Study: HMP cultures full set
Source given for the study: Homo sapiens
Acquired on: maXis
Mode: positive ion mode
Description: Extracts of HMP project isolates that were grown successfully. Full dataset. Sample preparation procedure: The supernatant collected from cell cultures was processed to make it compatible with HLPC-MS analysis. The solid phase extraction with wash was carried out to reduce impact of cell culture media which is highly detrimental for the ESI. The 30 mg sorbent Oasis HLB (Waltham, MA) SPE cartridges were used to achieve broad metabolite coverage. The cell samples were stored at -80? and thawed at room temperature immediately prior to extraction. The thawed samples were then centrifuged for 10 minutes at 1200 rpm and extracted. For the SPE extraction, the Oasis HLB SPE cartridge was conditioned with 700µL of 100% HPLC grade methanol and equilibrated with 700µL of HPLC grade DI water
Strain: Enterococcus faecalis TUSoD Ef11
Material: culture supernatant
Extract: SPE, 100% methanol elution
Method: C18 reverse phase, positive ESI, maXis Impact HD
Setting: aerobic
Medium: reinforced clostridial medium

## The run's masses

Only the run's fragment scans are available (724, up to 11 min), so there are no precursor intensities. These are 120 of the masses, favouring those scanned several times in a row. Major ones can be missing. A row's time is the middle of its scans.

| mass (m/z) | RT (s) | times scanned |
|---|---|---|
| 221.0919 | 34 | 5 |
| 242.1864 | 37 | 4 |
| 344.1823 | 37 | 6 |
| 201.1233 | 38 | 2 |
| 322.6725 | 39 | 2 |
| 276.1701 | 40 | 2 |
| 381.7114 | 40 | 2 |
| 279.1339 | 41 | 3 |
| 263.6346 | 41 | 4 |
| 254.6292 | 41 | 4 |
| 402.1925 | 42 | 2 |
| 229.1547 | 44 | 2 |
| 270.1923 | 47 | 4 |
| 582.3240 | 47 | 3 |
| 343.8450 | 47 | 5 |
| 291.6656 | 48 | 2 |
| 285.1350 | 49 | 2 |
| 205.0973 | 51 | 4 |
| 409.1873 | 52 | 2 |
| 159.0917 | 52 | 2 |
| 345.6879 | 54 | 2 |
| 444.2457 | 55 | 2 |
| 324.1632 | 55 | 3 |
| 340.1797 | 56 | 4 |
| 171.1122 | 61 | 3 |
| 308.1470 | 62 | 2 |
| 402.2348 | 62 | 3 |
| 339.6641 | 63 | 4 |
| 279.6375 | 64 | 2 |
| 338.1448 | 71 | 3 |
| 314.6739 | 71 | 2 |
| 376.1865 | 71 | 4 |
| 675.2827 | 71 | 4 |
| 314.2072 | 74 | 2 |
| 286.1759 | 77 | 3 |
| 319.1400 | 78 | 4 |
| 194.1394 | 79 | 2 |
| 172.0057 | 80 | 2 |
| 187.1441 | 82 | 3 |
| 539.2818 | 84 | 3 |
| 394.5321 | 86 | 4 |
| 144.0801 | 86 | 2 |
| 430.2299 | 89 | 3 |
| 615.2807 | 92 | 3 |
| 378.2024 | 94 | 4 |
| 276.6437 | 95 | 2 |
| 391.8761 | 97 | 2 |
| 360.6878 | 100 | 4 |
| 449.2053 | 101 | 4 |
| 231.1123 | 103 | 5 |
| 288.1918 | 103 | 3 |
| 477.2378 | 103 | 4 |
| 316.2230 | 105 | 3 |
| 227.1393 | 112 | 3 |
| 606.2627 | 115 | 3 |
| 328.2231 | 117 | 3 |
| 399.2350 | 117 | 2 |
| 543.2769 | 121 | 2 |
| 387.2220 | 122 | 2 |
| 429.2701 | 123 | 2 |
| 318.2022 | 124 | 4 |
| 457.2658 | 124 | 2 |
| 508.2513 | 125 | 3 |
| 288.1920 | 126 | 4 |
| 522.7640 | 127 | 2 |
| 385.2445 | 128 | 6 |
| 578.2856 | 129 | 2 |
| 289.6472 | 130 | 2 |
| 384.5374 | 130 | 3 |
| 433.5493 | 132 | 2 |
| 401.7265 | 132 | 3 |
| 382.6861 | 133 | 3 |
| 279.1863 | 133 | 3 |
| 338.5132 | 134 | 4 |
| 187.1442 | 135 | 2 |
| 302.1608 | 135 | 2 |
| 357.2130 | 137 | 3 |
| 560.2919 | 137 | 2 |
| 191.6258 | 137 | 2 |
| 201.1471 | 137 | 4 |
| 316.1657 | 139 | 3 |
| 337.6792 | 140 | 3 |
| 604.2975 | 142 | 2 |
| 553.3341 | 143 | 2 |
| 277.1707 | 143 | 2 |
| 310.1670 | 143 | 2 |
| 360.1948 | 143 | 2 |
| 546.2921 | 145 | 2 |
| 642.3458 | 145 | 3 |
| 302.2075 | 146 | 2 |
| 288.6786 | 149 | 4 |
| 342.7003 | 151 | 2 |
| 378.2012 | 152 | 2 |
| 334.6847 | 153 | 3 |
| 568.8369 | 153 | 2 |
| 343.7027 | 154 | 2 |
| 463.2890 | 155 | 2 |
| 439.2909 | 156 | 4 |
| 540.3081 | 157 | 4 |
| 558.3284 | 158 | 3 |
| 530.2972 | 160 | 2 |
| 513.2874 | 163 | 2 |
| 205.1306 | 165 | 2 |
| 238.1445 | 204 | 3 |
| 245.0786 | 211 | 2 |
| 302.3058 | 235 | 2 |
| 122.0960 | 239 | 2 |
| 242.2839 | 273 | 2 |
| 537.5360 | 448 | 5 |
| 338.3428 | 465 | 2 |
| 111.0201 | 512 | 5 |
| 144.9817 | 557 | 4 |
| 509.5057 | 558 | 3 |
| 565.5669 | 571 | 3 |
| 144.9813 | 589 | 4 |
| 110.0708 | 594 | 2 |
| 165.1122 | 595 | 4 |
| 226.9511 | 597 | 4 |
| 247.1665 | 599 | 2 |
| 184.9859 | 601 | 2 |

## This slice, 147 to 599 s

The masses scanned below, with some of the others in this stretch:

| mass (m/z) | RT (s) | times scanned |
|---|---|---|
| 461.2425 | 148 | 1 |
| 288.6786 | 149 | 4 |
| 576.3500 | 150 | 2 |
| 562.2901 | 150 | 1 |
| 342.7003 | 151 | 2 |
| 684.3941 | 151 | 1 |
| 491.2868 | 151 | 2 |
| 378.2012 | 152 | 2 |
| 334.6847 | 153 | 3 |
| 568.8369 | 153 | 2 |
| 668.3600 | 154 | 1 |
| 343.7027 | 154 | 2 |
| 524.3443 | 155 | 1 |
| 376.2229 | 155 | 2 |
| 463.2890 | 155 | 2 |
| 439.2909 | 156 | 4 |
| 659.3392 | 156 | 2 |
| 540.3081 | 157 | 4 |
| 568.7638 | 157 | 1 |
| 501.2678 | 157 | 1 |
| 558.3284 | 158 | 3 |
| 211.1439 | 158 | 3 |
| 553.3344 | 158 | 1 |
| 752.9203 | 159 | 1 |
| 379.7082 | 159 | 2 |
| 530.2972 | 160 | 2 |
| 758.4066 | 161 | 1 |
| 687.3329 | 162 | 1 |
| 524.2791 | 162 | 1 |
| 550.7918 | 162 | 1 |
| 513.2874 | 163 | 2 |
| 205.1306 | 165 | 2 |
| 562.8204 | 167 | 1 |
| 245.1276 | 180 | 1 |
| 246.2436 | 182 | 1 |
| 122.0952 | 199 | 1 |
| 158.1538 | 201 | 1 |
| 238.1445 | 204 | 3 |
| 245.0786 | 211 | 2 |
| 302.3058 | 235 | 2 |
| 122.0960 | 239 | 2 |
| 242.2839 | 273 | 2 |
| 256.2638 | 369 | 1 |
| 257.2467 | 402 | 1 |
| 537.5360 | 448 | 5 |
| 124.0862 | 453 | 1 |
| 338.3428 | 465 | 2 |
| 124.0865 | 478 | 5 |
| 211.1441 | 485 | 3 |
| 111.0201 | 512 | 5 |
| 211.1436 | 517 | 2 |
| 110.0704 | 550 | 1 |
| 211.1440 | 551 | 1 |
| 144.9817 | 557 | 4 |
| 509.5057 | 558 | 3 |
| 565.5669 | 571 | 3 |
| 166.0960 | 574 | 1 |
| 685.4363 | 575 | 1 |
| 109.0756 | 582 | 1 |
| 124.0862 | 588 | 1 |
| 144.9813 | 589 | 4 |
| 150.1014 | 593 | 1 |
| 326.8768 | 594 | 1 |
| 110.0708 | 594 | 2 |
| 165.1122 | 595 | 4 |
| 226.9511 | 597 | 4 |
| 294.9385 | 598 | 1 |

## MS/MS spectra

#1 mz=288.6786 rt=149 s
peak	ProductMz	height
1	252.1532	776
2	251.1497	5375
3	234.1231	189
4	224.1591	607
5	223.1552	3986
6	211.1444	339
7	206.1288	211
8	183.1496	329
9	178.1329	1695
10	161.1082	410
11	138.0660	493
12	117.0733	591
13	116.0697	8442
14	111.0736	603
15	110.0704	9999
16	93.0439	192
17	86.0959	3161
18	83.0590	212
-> By mass alone: 86.0959 C5H12N+. Possible markers: 86.0959 (leucine or isoleucine immonium).

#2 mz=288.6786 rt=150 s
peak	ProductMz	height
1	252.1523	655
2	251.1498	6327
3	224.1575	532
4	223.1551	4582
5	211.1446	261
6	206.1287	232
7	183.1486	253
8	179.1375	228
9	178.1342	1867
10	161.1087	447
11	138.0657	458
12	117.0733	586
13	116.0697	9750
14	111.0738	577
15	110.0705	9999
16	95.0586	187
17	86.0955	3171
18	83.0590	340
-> By mass alone: 86.0955 C5H12N+. Possible markers: 86.0955 (leucine or isoleucine immonium).

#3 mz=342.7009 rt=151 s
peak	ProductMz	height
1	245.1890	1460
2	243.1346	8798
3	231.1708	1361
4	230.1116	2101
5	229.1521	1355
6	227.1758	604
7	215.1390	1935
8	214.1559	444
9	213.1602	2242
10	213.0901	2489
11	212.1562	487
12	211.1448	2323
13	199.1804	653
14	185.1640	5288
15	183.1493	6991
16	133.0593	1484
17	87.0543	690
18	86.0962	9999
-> By mass alone: 87.0543 C3H7N2O+, 86.0962 C5H12N+. Possible markers: 86.0962 (leucine or isoleucine immonium).

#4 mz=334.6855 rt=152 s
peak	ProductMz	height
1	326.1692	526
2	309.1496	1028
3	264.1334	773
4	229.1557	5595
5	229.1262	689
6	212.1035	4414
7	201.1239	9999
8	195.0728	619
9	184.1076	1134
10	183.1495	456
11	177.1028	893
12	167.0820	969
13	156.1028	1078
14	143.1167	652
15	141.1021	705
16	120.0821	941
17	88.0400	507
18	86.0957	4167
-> By mass alone: 88.0400 C3H6NO2+, 86.0957 C5H12N+. Possible markers: 86.0957 (leucine or isoleucine immonium).

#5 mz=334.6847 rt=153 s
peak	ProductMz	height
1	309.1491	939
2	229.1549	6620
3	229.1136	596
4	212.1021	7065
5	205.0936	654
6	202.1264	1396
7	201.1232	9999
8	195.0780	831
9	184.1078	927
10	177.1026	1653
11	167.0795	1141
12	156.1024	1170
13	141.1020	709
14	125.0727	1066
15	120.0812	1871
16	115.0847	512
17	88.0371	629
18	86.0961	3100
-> By mass alone: 120.0812 C8H10N+, 86.0961 C5H12N+. Possible markers: 120.0812 (phenylalanine immonium), 86.0961 (leucine or isoleucine immonium).

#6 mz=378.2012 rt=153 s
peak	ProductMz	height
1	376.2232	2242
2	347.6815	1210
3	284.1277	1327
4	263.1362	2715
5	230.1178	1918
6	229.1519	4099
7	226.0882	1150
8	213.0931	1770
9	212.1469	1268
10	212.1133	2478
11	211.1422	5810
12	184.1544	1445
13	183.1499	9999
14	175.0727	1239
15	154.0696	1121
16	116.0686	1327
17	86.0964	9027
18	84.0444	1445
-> Best ion formula, uncertain: C19H28N3O5+. Confidence 0.57.
Possible structures for C19H27N3O5 [M+H]+ (probability):
  COc1cccc(NC(=O)NC2C3COC(O3)C(N3CCCCC3)C2O)c1: 0.20
  COc1ccc(NC(=O)NC2C3COC(O3)C(N3CCCCC3)C2O)cc1: 0.10
  none of these: 0.70
Annotated peaks:
  284.1277 = C17H18NO3+
  263.1362 = C14H19N2O3+
  230.1178 = C14H16NO2+
  212.1133 = C10H16N2O3+•
  211.1422 = C11H19N2O2+
  183.1499 = C10H19N2O+
  175.0727 = C9H9N3O+•
  154.0696 = C4H12NO5+
  86.0964 = C5H12N+
  84.0444 = C4H6NO+

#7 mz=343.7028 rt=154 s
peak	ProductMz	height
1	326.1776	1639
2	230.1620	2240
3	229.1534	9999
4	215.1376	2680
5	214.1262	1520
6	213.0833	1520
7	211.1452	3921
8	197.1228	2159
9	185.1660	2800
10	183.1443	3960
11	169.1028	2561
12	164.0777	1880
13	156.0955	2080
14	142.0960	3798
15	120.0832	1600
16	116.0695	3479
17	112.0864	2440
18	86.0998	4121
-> By mass alone: 116.0695 C5H10NO2+.

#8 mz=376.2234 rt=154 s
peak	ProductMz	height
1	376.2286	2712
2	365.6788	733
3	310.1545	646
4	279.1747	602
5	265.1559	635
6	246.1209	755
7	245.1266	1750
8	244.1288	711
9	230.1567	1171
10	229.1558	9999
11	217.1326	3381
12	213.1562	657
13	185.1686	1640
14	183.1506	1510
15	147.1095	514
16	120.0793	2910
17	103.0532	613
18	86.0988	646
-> Likely formula C20H29N3O4 ([M+H]+, ion C20H30N3O4+). Confidence 0.88.
Possible structures for C20H29N3O4 [M+H]+ (probability):
  Phe-Pro-Ile, CCC(C)C(NC(=O)C1CCCN1C(=O)C(N)Cc1ccccc1)C(=O)O: 0.37
  CC(C)C(NC(=O)C1CCN(C(=O)C(N)Cc2ccccc2)CC1)C(=O)O: 0.14
  none of these: 0.49
Annotated peaks:
  310.1545 = C18H20N3O2+
  245.1266 = C14H17N2O2+
  244.1288 = C10H18N3O4+
  217.1326 = C13H17N2O+
  120.0793 = C8H10N+
  103.0532 = C8H7+

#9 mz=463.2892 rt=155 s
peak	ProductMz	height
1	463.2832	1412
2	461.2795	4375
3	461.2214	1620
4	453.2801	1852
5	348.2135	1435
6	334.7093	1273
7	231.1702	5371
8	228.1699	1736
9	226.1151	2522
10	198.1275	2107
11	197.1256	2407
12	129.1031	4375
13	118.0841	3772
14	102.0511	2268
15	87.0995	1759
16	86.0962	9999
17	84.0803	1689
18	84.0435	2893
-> By mass alone: 129.1031 C6H13N2O+, 86.0962 C5H12N+, 84.0803 C5H10N+. Possible markers: 86.0962 (leucine or isoleucine immonium), 84.0803 (lysine or pipecolate immonium).

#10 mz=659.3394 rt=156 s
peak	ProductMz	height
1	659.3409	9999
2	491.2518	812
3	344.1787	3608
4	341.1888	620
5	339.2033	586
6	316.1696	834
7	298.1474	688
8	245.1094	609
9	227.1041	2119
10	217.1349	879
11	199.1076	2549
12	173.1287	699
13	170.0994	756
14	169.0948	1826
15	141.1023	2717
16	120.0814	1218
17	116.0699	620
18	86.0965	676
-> Likely formula C32H46N6O9 ([M+H]+, ion C32H47N6O9+). Confidence 0.93. Likely class: Carboxylic acids and derivatives. This scan alone may not settle the call.
Possible structures for C32H46N6O9 [M+H]+ (probability):
  CC(N)C(=O)N1CCCC1C(=O)NC(Cc1ccccc1)C(=O)N1CCCC1C(=O)NC(CCC(=O)O)C(=O)NC(C(=O)O)C(C)C (in silico): 0.21
  none of these: 0.79
Annotated peaks:
  659.3409 = C32H47N6O9+ (precursor)
  245.1094 = C5H17N4O7+
  227.1041 = C11H11N6+
  199.1076 = C9H15N2O3+
  173.1287 = C8H17N2O2+
  169.0948 = C6H11N5O+•
  141.1023 = C7H13N2O+
  120.0814 = C8H10N+
  116.0699 = C5H10NO2+
  86.0965 = C5H12N+

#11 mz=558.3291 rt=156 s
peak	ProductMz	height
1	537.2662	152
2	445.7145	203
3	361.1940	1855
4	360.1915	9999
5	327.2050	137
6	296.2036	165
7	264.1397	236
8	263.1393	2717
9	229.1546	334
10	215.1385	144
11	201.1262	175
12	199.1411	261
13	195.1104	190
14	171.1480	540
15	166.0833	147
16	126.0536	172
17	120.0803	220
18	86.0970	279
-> Likely CC(C)C(N)C(=O)NC(C(=O)N1CCCC1C(=O)N1CCCC1C(=O)NC(Cc1ccccc1)C(=O)O)C(C)C or a close isomer (C29H43N5O6, [M+H]+). Confidence 0.77. Likely class: Polypeptides.
Annotated peaks:
  360.1915 = C19H26N3O4+
  263.1393 = C14H19N2O3+
  171.1480 = C9H19N2O+

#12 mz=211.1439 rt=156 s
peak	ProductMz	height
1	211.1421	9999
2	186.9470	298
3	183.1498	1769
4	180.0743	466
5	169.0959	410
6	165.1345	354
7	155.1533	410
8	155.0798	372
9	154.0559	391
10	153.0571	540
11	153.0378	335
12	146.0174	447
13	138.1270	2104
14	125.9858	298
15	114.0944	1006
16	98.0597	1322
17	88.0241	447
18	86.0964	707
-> [M+H]+ of C11H18N2O2; a weak lead is Cyclo(proline-leucine), CC(C)CC1NC(=O)C2CCCN2C1=O or something close to it. Confidence 0.67. Likely class: Carboxylic acids and derivatives.
Possible structures for C11H18N2O2 [M+H]+ (probability):
  Cyclo(proline-leucine), CC(C)CC1NC(=O)C2CCCN2C1=O: 0.44
  CCCCC1NC(=O)C2CCCN2C1=O: 0.09
  none of these: 0.47
Annotated peaks:
  211.1421 = C11H19N2O2+ (precursor)
  183.1498 = C10H19N2O+ (CO lost)
  169.0959 = C8H13N2O2+ (C3H6 lost)
  155.1533 = C9H19N2+ (C2O2 lost)
  155.0798 = C7H11N2O2+ (C4H8 lost)
  138.1270 = C9H16N+ (C2H3NO2 lost)
  98.0597 = C5H8NO+
  86.0964 = C5H12N+

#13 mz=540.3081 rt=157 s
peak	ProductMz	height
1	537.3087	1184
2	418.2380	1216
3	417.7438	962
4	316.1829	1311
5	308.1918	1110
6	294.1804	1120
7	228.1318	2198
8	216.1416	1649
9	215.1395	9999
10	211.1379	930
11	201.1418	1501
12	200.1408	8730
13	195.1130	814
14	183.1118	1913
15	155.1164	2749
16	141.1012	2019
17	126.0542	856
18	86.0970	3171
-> By mass alone: 86.0970 C5H12N+. Possible markers: 86.0970 (leucine or isoleucine immonium).

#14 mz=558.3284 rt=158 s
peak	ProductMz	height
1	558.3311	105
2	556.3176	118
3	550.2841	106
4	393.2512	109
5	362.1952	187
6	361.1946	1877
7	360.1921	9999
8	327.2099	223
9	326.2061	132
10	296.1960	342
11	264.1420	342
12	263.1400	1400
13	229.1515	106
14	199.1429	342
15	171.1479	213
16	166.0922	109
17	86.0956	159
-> Likely CC(C)C(N)C(=O)NC(C(=O)N1CCCC1C(=O)N1CCCC1C(=O)NC(Cc1ccccc1)C(=O)O)C(C)C or a close isomer (C29H43N5O6, [M+H]+). Confidence 0.77. Likely class: Polypeptides.
Annotated peaks:
  558.3311 = C29H44N5O6+ (precursor)
  360.1921 = C19H26N3O4+
  263.1400 = C14H19N2O3+

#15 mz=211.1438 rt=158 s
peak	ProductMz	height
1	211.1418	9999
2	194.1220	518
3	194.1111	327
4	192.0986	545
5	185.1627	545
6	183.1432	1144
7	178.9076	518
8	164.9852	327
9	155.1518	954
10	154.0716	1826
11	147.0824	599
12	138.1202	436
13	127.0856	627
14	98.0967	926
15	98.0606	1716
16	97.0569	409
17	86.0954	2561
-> [M+H]+ of C11H18N2O2; a weak lead is Cyclo(proline-leucine), CC(C)CC1NC(=O)C2CCCN2C1=O or something close to it.

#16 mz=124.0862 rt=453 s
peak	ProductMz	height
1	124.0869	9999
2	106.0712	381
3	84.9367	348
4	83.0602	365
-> Composition C6H10N3+; not identified further. This scan alone may not settle the call.

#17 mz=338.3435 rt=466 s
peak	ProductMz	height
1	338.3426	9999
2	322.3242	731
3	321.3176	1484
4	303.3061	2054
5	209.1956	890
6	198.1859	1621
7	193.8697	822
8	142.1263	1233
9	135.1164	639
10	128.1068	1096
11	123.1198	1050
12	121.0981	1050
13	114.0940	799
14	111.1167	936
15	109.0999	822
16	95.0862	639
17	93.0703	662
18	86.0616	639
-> Best ion formula, uncertain: C22H44NO+.

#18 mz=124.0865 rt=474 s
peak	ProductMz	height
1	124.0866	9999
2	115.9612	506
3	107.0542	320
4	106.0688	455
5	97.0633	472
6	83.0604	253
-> Composition C6H10N3+; not identified further. This scan alone may not settle the call.

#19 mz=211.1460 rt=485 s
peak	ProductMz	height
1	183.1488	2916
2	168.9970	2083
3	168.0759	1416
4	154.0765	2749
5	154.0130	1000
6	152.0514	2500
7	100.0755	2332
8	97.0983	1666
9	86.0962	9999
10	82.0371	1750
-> Unassigned.

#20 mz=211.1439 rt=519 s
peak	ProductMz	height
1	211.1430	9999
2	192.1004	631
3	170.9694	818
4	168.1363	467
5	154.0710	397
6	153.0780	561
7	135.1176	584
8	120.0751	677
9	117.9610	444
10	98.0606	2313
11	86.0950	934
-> Likely formula C11H18N2O2 ([M+H]+, ion C11H19N2O2+). Confidence 0.84.
Annotated peaks:
  211.1430 = C11H19N2O2+ (precursor)
  153.0780 = C8H11NO2+•
  135.1176 = C10H15+ (CH4N2O2 lost)
  98.0606 = C5H8NO+
  86.0950 = C5H12N+

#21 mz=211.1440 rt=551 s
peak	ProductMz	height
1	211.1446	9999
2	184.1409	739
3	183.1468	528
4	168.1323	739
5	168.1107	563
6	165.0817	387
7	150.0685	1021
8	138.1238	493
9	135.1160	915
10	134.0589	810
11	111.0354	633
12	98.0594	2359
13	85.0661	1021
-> Best ion formula, uncertain: C11H19N2O2+. This scan alone may not settle the call.

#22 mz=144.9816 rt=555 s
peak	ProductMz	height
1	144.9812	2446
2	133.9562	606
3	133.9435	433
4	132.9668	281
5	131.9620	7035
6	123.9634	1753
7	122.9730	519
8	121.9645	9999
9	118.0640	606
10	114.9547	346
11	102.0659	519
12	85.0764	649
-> Reads as inorganic or metal-containing ion. Confidence 0.80.

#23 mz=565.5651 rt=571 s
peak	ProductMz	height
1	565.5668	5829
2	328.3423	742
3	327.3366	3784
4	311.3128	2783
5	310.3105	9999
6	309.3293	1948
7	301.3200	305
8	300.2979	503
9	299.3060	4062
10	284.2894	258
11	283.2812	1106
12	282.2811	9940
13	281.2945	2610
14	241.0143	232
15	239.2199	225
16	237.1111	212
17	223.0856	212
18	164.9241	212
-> Likely N-[2-(hexadecanoylamino)ethyl]octadecanamide, CCCCCCCCCCCCCCCCCC(=O)NCCNC(=O)CCCCCCCCCCCCCCC or a close isomer (C36H72N2O2, [M+H]+). Confidence 0.73. Likely class: Fatty Acyls. This scan alone may not settle the call.
Annotated peaks:
  565.5668 = C36H73N2O2+ (precursor)
  327.3366 = C20H43N2O+
  310.3105 = C20H40NO+
  299.3060 = C18H39N2O+
  281.2945 = C18H37N2+

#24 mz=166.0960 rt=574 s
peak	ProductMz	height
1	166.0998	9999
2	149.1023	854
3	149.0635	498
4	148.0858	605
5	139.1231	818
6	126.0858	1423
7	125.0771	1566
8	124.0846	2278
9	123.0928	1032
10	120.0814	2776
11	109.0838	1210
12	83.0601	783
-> Neutral losses: H2O to 148.0858, C2H2O to 124.0846. By mass alone: 83.0601 C4H7N2+.

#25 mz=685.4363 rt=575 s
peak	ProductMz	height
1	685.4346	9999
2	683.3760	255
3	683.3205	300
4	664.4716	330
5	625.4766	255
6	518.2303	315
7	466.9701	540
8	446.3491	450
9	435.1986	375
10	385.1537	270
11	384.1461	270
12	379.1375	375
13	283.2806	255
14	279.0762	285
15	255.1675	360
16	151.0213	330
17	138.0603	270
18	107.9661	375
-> Best ion formula, uncertain: C42H63NaO4P+. This scan alone may not settle the call.

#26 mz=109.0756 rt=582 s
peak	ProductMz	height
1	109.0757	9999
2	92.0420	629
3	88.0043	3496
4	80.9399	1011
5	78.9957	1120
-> Likely formula C6H8N2 ([M+H]+, ion C6H9N2+).

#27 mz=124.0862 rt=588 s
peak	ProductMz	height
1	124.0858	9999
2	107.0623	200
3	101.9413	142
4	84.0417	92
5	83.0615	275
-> Composition C6H10N3+; not identified further. This scan alone may not settle the call.

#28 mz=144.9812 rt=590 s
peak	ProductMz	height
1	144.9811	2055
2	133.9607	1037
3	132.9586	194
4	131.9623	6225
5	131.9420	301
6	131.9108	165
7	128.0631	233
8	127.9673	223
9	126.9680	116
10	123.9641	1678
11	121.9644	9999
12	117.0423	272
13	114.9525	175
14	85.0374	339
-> Reads as inorganic or metal-containing ion. Confidence 0.80.

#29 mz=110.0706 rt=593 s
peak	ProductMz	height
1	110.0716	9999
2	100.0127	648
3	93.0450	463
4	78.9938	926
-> Best ion formula, uncertain: C5H8N3+. This scan alone may not settle the call.

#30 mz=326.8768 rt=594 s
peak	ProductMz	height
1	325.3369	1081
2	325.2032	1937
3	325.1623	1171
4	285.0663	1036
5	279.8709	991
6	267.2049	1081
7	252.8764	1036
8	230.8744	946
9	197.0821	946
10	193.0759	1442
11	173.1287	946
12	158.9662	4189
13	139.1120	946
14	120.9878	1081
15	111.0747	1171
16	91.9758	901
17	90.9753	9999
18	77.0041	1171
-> Reads as salt cluster ion (C2H4O4Cl2F3Na3K+). This scan alone may not settle the call. Confidence 0.95.

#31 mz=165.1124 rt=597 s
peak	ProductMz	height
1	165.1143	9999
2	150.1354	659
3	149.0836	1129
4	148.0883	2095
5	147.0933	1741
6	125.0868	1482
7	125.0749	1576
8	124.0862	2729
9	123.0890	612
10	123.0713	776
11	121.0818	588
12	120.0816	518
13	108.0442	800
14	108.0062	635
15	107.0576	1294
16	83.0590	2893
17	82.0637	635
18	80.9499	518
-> Composition C8H13N4+; not identified further. This scan alone may not settle the call.

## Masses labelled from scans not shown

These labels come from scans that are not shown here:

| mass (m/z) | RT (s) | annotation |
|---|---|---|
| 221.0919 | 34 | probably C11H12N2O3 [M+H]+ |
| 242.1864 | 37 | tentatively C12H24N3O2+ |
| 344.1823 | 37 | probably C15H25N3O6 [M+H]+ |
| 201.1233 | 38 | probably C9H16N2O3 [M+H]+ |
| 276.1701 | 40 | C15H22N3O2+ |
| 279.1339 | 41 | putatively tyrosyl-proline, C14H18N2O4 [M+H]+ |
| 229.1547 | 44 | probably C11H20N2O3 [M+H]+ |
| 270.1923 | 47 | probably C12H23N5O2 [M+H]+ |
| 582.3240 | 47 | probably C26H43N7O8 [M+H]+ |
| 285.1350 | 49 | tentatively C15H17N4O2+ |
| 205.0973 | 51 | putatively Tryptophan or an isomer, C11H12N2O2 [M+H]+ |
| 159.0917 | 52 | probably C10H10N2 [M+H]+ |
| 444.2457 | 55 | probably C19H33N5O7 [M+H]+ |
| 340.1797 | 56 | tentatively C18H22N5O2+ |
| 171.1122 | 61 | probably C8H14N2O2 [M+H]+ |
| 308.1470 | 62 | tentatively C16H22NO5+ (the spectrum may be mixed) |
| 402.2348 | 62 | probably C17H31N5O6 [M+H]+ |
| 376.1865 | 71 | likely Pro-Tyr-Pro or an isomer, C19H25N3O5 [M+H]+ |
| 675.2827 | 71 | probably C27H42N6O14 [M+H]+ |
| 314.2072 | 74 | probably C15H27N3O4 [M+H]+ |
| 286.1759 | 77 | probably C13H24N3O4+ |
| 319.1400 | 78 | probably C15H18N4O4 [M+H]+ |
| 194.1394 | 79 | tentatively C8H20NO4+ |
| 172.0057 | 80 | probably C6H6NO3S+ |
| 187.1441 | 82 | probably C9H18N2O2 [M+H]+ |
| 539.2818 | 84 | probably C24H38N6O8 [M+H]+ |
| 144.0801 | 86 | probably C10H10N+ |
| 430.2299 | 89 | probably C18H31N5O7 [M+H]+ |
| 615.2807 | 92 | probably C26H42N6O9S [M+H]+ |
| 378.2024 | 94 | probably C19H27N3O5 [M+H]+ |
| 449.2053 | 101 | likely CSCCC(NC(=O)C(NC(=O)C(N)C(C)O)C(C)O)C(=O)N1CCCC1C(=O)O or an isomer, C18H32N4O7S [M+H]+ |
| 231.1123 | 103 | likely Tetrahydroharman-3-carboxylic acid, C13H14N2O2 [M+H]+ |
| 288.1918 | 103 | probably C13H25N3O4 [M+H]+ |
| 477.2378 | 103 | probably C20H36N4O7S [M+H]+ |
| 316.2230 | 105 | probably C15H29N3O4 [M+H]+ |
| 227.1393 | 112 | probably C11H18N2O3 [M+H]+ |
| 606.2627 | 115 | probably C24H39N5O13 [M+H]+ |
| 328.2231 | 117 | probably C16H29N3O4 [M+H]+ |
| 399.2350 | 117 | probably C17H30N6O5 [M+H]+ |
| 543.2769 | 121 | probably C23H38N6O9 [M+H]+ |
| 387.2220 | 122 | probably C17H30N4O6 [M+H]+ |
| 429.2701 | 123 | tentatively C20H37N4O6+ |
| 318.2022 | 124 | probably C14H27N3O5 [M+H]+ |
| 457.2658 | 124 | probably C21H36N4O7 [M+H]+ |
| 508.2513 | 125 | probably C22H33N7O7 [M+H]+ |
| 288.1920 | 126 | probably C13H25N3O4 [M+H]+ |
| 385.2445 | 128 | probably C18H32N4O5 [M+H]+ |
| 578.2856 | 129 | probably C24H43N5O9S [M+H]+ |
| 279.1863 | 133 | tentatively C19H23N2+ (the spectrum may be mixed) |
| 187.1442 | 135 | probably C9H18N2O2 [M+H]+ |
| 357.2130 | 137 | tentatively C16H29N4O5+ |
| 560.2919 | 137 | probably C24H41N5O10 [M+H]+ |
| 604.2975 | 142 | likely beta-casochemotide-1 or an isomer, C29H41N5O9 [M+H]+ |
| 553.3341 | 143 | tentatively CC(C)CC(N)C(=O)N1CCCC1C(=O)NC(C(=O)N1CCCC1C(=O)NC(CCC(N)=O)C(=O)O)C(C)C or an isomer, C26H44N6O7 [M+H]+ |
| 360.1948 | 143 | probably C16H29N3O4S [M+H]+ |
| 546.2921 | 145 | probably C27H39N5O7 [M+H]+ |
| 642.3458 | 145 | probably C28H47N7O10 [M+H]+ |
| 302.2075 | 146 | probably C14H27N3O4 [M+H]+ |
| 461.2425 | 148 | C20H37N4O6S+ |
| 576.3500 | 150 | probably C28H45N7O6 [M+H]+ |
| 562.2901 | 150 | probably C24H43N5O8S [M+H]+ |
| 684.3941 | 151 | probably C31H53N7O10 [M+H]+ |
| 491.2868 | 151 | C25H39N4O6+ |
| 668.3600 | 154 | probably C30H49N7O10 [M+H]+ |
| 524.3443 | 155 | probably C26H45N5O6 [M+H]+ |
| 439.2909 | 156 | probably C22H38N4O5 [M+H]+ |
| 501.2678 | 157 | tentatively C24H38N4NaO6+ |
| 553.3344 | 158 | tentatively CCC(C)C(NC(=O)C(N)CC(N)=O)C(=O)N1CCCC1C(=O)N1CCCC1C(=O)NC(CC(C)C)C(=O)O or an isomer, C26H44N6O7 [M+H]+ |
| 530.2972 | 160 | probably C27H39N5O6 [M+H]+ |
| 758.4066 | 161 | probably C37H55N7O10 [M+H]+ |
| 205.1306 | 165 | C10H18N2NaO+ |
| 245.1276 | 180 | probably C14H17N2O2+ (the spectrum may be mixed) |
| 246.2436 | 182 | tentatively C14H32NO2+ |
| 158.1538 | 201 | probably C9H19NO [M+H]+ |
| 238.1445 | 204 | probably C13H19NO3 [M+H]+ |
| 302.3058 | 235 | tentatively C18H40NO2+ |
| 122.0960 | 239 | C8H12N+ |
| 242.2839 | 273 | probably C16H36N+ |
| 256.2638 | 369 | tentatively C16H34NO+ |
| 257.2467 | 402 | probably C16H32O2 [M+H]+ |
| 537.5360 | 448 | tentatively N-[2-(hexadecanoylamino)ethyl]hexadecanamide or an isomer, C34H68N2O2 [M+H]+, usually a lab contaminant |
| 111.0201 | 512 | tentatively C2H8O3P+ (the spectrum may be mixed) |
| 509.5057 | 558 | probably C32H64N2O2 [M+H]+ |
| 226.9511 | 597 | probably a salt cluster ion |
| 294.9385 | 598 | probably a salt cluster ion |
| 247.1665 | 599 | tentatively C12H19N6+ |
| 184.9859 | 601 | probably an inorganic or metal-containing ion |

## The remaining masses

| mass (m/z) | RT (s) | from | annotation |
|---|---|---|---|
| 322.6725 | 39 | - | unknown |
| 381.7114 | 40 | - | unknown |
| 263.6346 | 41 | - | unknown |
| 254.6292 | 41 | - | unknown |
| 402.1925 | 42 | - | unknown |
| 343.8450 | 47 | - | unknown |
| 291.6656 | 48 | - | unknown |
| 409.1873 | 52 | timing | probably [2M+H]+ of the molecule that gives 205.0973 (putatively Tryptophan or an isomer) |
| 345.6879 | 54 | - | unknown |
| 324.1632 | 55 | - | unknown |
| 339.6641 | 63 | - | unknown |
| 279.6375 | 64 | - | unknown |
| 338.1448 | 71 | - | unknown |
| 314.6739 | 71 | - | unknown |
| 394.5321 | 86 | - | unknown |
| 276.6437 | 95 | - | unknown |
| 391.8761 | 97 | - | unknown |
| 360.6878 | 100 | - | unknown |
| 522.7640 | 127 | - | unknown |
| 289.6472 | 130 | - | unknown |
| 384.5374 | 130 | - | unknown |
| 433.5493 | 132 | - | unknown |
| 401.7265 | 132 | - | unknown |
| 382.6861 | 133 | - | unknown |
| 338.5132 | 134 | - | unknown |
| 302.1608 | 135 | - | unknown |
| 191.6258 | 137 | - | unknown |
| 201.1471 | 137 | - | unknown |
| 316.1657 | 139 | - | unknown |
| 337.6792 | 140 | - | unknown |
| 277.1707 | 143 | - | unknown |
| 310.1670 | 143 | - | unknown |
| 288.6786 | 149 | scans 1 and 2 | unknown |
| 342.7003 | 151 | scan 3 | unknown |
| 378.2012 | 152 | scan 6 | tentatively C19H28N3O5+ |
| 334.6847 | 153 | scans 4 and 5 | unknown |
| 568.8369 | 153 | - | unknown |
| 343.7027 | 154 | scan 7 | unknown |
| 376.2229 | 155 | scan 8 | probably C20H29N3O4 [M+H]+ |
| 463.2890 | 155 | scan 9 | unknown |
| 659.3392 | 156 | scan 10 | probably C32H46N6O9 [M+H]+ |
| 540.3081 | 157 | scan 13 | unknown |
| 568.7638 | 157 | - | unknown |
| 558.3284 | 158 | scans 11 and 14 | likely CC(C)C(N)C(=O)NC(C(=O)N1CCCC1C(=O)N1CCCC1C(=O)NC(Cc1ccccc1)C(=O)O)C(C)C or an isomer, C29H43N5O6 [M+H]+ |
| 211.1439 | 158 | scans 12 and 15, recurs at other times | tentatively Cyclo(proline-leucine) or an isomer, C11H18N2O2 [M+H]+ (perhaps background, or a peak's tail) |
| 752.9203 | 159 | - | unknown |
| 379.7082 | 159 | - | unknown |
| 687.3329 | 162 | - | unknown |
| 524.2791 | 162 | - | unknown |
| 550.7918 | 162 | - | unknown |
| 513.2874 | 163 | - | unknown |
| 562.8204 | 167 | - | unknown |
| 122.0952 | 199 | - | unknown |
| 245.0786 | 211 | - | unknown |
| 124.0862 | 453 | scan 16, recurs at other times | probably C6H10N3+ (perhaps background, or a peak's tail) |
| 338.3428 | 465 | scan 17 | tentatively C22H44NO+ |
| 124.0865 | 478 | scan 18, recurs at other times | probably C6H10N3+ (perhaps background, or a peak's tail) |
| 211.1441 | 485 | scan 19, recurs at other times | unknown (perhaps background, or a peak's tail) |
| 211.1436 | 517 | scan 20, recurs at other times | probably C11H18N2O2 [M+H]+ (perhaps background, or a peak's tail) |
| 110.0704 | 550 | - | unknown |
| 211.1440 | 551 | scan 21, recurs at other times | tentatively C11H19N2O2+ (perhaps background, or a peak's tail) |
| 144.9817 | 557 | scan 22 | probably an inorganic or metal-containing ion |
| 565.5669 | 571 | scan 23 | likely N-[2-(hexadecanoylamino)ethyl]octadecanamide or an isomer, C36H72N2O2 [M+H]+, usually a lab contaminant |
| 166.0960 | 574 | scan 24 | unknown |
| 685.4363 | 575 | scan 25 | tentatively C42H63NaO4P+ |
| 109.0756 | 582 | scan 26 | probably C6H8N2 [M+H]+ |
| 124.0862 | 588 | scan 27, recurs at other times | probably C6H10N3+ (perhaps background, or a peak's tail) |
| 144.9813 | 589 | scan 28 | probably an inorganic or metal-containing ion |
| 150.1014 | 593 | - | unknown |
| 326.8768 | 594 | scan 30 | probably a salt cluster ion |
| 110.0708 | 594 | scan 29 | tentatively C5H8N3+ |
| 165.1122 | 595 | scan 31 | probably C8H13N4+ |

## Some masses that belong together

- At 51 s, 2 masses probably come from one molecule, putatively Tryptophan or an isomer (C11H12N2O2): 205.0973 [M+H]+ and 409.1873 [2M+H]+.